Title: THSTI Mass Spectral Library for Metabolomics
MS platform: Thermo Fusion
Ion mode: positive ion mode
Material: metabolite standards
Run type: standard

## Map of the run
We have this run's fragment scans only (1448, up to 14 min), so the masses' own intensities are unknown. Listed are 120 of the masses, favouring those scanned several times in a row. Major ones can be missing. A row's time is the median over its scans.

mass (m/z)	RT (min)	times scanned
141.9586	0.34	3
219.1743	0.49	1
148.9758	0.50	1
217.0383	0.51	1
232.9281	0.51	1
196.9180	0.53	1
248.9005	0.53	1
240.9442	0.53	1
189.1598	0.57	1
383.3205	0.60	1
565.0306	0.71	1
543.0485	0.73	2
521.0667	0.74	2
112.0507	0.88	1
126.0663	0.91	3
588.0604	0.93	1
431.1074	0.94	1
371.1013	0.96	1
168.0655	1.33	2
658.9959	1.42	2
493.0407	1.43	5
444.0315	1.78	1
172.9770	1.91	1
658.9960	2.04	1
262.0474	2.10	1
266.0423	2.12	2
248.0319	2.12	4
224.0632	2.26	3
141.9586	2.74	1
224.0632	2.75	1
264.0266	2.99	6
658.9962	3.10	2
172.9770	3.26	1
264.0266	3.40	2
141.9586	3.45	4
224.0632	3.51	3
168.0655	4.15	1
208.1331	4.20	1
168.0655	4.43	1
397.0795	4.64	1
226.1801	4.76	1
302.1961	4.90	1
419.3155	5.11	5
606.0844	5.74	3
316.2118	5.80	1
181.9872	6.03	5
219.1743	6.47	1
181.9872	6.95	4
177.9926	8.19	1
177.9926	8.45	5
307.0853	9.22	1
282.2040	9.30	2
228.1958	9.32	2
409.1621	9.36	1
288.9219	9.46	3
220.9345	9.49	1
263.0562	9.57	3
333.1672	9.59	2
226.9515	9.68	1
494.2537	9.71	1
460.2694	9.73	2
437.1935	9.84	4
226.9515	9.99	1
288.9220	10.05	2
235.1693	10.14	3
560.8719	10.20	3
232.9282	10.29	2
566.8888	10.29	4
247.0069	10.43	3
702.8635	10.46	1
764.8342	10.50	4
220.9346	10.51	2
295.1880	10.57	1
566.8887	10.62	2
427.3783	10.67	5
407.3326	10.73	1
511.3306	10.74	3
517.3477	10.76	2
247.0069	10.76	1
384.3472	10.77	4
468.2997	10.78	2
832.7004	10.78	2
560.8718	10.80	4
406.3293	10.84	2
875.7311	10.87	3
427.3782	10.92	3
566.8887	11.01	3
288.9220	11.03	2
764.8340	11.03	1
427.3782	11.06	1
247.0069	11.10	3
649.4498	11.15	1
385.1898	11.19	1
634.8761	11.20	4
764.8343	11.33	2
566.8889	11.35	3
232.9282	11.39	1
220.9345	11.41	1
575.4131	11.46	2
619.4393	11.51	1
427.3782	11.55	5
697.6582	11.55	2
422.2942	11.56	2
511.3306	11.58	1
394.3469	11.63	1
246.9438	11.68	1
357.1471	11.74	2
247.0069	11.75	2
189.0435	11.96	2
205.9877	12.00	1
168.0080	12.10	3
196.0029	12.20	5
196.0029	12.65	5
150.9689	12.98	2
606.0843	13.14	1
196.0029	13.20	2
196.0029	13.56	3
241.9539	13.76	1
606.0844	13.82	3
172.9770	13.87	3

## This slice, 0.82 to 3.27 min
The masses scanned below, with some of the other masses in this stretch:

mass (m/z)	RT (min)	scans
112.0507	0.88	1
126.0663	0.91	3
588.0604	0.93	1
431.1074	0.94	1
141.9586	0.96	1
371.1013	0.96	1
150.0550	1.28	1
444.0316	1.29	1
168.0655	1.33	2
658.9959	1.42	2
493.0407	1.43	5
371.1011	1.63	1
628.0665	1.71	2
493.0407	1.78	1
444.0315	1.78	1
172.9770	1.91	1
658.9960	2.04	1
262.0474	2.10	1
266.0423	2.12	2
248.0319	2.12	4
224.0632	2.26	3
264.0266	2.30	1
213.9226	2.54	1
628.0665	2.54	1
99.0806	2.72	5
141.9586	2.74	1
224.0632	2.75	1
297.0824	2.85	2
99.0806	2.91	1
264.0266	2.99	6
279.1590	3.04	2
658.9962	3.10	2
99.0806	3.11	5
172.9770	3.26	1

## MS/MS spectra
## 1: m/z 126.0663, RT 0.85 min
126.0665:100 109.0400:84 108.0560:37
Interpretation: C5H8N3O+; most likely C5H7N3O as [M+H]+. No structure assigned. Estimated probability 0.93.
Chance of each structure for C5H7N3O [M+H]+: 5-methylcytosine, Cc1cnc(=O)[nH]c1N (0.30) | not listed (0.70)

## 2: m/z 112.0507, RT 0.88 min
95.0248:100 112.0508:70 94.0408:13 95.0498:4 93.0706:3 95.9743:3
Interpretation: [M+H]+ of C4H5N3O; a weak lead is Cytosine, N=c1ccnc(O)[nH]1 or something close to it. Estimated probability 0.62.
Chance of each structure for C4H5N3O [M+H]+: Cytosine, N=c1ccnc(O)[nH]1 (0.41) | not listed (0.59)

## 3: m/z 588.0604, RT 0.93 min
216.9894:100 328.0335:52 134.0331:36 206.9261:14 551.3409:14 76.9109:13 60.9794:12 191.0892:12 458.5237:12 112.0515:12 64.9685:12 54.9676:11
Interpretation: C15H25N3NaO16P2+; most likely C15H25N3O16P2 as [M+Na]+. No structure assigned. Estimated probability 0.76.
Chance of each structure for C15H25N3O16P2 [M+Na]+: Cytidine diphosphate glucose, Nc1ccn(C2OC(COP(=O)(O)OP(=O)(O)OC3OC(CO)C(O)C(O)C3O)C(O)C2O)c(=O)n1 (0.36) | CDP-1L-myo-inositol, Nc1ccn(C2OC(COP(=O)(O)OP(=O)(O)OC3C(O)C(O)C(O)C(O)C3O)C(O)C2O)c(=O)n1 (0.08) | NC1C(O)C(COP(=O)(O)OP(=O)(O)OC2OC(CO)C(O)C(O)C2O)OC1n1ccc(=O)[nH]c1=O (0.05) | NC1C(OP(=O)(O)OP(=O)(O)OCC2OC(n3ccc(=O)[nH]c3=O)C(O)C2O)OC(CO)C(O)C1O (0.04) | not listed (0.47)

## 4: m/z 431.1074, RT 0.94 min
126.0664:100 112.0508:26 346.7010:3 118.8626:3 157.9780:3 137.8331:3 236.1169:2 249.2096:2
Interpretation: Unassigned.

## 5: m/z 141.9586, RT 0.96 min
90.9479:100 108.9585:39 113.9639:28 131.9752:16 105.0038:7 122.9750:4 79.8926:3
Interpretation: Likely inorganic or metal-containing ion. Estimated probability 0.80.

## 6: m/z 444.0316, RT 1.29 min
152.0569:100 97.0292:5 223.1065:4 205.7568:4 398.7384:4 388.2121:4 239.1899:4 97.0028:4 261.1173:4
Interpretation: [M+H]+ of C10H15N5O11P2; best candidate, uncertain: Guanosine diphosphate, Nc1nc(=O)c2ncn(C3OC(COP(=O)(O)OP(=O)(O)O)C(O)C3O)c2[nH]1. Estimated probability 0.61.
Chance of each structure for C10H15N5O11P2 [M+H]+: Guanosine diphosphate, Nc1nc(=O)c2ncn(C3OC(COP(=O)(O)OP(=O)(O)O)C(O)C3O)c2[nH]1 (0.61) | Nc1[nH]c(=O)nc2c1ncn2C1OC(COP(=O)(O)OP(=O)(O)O)C(O)C1O (0.04) | Nc1nc2c(ncn2C2OC(CO)C(OP(=O)(O)OP(=O)(O)O)C2O)c(=O)[nH]1 (0.04) | Nc1nc(=O)n(C2OC(COP(=O)(O)OP(=O)(O)O)C(O)C2O)c2nc[nH]c12 (0.03) | not listed (0.28)

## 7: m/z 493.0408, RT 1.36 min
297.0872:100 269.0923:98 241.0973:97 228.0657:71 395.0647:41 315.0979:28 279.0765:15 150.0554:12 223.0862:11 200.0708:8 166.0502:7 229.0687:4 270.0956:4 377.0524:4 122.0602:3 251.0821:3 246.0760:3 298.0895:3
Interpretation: C16H19N2O12P2+; most likely C16H18N2O12P2 as [M+H]+. No structure assigned. Estimated probability 0.96.

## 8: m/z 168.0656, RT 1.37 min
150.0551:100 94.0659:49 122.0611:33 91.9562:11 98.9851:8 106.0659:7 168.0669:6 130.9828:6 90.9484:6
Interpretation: C8H10NO3+; most likely C8H9NO3 as [M+H]+. No structure assigned. Estimated probability 0.98.
Chance of each structure for C8H9NO3 [M+H]+: Pyridoxal, Cc1ncc(CO)c(C=O)c1O (0.15) | not listed (0.85)

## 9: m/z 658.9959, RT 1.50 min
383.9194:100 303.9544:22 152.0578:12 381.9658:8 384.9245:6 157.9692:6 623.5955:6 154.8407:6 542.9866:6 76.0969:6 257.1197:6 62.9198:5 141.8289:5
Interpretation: Likely inorganic or metal-containing ion. Estimated probability 0.80.

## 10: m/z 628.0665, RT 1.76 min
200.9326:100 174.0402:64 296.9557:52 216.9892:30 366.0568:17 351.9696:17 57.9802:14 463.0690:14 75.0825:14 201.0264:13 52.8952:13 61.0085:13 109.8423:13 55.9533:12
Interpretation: Composition C16H25N5NaO16P2+; not identified further. Estimated probability 0.99.

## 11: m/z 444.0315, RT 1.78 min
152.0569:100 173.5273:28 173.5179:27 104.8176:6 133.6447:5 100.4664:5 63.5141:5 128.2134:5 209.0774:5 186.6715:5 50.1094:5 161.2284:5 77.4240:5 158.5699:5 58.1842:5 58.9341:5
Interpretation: [M+H]+ of C10H15N5O11P2; a weak lead is Guanosine diphosphate, Nc1nc(=O)c2ncn(C3OC(COP(=O)(O)OP(=O)(O)O)C(O)C3O)c2[nH]1 or something close to it. Estimated probability 0.52. Class: Purine nucleotides.
Chance of each structure for C10H15N5O11P2 [M+H]+: Guanosine diphosphate, Nc1nc(=O)c2ncn(C3OC(COP(=O)(O)OP(=O)(O)O)C(O)C3O)c2[nH]1 (0.48) | Nc1nc2c(ncn2C2OC(CO)C(OP(=O)(O)OP(=O)(O)O)C2O)c(=O)[nH]1 (0.04) | not listed (0.48)

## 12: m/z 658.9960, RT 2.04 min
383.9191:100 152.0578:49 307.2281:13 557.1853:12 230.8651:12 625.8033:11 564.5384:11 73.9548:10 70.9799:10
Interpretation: Likely inorganic or metal-containing ion. Estimated probability 0.65.

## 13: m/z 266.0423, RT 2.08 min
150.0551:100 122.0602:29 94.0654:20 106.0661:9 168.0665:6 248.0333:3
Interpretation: Ion formula probably C8H13NO7P+. Another ion of the same compound would help confirm this. Some main peaks are unassigned, so the spectrum may be mixed.

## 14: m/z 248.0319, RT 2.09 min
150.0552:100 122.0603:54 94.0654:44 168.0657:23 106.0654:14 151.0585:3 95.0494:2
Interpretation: Neutral formula C8H10NO6P ([M+H]+); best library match Pyridoxal 5'-phosphate, SMILES O=Cc1c(COP(=O)(O)O)cnc(C)c1O.

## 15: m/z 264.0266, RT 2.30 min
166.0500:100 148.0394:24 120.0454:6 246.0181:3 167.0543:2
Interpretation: Ranked ion formulas (unconfirmed): C8H11NO7P+ 0.50. The first would be C8H10NO7P as [M+H]+. Neutral losses: H3PO4 to 166.0500.

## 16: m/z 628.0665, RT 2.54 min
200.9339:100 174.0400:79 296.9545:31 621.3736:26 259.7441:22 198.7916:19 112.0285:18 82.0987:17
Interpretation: Likely Guanosine diphosphate mannose, Nc1nc2c(ncn2C2OC(COP(=O)(O)OP(=O)(O)OC3OC(CO)C(O)C(O)C3O)C(O)C2O)c(=O)[nH]1 or a close isomer (C16H25N5O16P2, [M+Na]+). Estimated probability 0.84.
Chance of each structure for C16H25N5O16P2 [M+Na]+: Guanosine diphosphate mannose, Nc1nc2c(ncn2C2OC(COP(=O)(O)OP(=O)(O)OC3OC(CO)C(O)C(O)C3O)C(O)C2O)c(=O)[nH]1 (0.36) | Nc1nc2c(ncn2C2OC(COP(=O)(O)OP(=O)(O)OCC3OC(O)C(O)C(O)C3O)C(O)C2O)c(=O)[nH]1 (0.05) | Nc1nc2c(ncn2C2OC(COP(=O)(OC(CO)C(O)C(O)C(O)C=O)OP(=O)(O)O)C(O)C2O)c(=O)[nH]1 (0.05) | not listed (0.54)

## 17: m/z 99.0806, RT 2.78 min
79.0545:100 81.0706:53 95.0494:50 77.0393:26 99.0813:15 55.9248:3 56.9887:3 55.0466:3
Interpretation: C6H11O+; most likely C6H10O as [M+H]+. No structure assigned.

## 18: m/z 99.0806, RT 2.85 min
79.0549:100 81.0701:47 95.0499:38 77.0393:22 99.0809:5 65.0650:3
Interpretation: C6H11O+; most likely C6H10O as [M+H]+. No structure assigned.

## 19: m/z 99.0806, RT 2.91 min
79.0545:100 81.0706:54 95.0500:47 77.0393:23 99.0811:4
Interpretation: C6H11O+; most likely C6H10O as [M+H]+. No structure assigned.

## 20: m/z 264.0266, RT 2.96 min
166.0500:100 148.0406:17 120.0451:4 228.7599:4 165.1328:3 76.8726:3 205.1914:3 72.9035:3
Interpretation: Ranked ion formulas (unconfirmed): C8H11NO7P+ 0.20. Neutral losses: H3PO4 to 166.0500.

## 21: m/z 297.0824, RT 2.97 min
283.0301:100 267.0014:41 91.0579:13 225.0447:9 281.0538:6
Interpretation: Likely iron adduct ion: FeC10H25O4S+. Estimated probability 0.68.

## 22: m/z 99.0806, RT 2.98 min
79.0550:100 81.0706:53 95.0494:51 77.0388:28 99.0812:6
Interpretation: C6H11O+; most likely C6H10O as [M+H]+. No structure assigned.

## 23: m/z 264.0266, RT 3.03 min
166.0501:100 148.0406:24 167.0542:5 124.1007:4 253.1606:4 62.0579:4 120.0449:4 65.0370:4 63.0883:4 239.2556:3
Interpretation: C8H11NO7P+; most likely C8H10NO7P as [M+H]+. No structure assigned. This scan alone may not settle the call. Estimated probability 0.82.
Chance of each structure for C8H10NO7P [M+H]+: Cc1ncc(COP(=O)(O)O)c(C(=O)O)c1O (0.34) | Pyridoxal-5'-Phosphate-N-Oxide, Cc1c(O)c(C=O)c(COP(=O)(O)O)c[n+]1[O-] (0.07) | not listed (0.59)

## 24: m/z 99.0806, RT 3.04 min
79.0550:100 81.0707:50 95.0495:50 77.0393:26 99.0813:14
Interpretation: C6H11O+; most likely C6H10O as [M+H]+. No structure assigned.

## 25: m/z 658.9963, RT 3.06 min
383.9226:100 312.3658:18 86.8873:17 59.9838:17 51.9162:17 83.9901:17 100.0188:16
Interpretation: Likely inorganic or metal-containing ion. Estimated probability 0.65.

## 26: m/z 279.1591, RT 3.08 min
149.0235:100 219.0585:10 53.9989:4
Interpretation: C16H23O4+; most likely C16H22O4 as [M+H]+. No structure assigned. Estimated probability 0.78.
Chance of each structure for C16H22O4 [M+H]+: Dibutyl phthalate, CCCCOC(=O)c1ccccc1C(=O)OCCCC (0.30) | Diisobutyl phthalate, CC(C)COC(=O)c1ccccc1C(=O)OCC(C)C (0.07) | Octyl hydrogen phthalate, CCCCCCCCOC(=O)c1ccccc1C(=O)O (0.07) | not listed (0.56)

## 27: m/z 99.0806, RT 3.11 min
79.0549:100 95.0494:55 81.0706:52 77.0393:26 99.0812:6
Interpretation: C6H11O+; most likely C6H10O as [M+H]+. No structure assigned.

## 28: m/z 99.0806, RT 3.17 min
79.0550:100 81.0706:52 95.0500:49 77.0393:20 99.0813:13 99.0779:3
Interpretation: C6H11O+; most likely C6H10O as [M+H]+. No structure assigned.

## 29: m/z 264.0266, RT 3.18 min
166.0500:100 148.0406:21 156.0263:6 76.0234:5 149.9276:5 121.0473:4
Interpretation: C8H11NO7P+; most likely C8H10NO7P as [M+H]+. No structure assigned. Estimated probability 0.89.
Chance of each structure for C8H10NO7P [M+H]+: Cc1ncc(COP(=O)(O)O)c(C(=O)O)c1O (0.42) | Pyridoxal-5'-Phosphate-N-Oxide, Cc1c(O)c(C=O)c(COP(=O)(O)O)c[n+]1[O-] (0.09) | not listed (0.49)

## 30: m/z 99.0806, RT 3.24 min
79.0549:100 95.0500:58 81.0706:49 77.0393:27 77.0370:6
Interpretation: C6H11O+; most likely C6H10O as [M+H]+. No structure assigned.

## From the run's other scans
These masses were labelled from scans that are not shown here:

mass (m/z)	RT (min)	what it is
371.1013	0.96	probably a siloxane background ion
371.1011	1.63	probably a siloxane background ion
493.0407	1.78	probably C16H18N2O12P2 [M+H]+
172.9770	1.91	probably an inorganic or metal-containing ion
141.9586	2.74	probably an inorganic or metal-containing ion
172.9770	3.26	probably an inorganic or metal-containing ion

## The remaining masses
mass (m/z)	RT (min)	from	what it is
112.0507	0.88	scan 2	tentatively Cytosine or an isomer, C4H5N3O [M+H]+
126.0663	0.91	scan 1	probably C5H7N3O [M+H]+
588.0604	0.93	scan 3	probably C15H25N3O16P2 [M+Na]+
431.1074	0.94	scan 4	unknown
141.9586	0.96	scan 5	probably an inorganic or metal-containing ion
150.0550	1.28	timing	probably [M+H-H2O]+ of the molecule that gives 168.0655 (C8H9NO3)
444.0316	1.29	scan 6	tentatively Guanosine diphosphate, C10H15N5O11P2 [M+H]+
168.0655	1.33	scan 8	probably C8H9NO3 [M+H]+
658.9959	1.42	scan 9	probably an inorganic or metal-containing ion
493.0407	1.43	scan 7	probably C16H18N2O12P2 [M+H]+
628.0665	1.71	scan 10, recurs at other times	C16H25N5NaO16P2+ (perhaps background, or a peak's tail)
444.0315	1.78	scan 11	tentatively Guanosine diphosphate or an isomer, C10H15N5O11P2 [M+H]+
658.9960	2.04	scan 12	probably an inorganic or metal-containing ion
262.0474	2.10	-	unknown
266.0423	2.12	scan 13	tentatively C8H13NO7P+ (the spectrum may be mixed)
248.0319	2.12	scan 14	putatively Pyridoxal 5'-phosphate, C8H10NO6P [M+H]+
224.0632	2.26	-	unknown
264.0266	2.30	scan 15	unknown
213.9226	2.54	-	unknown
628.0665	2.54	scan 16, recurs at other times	likely Guanosine diphosphate mannose or an isomer, C16H25N5O16P2 [M+Na]+ (perhaps background, or a peak's tail)
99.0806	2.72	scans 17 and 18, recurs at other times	probably C6H10O [M+H]+ (perhaps background, or a peak's tail)
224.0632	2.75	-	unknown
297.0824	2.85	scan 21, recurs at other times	probably an iron adduct ion (perhaps background, or a peak's tail)
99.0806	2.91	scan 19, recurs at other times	probably C6H10O [M+H]+ (perhaps background, or a peak's tail)
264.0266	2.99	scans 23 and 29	probably C8H10NO7P [M+H]+
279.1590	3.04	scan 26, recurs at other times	probably C16H22O4 [M+H]+ (perhaps background, or a peak's tail)
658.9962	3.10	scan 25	probably an inorganic or metal-containing ion
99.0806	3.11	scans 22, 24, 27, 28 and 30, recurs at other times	probably C6H10O [M+H]+ (perhaps background, or a peak's tail)

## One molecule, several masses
- At 1.33 min, 2 masses probably come from one molecule, C8H9NO3: 168.0655 [M+H]+ and 150.0550 [M+H-H2O]+.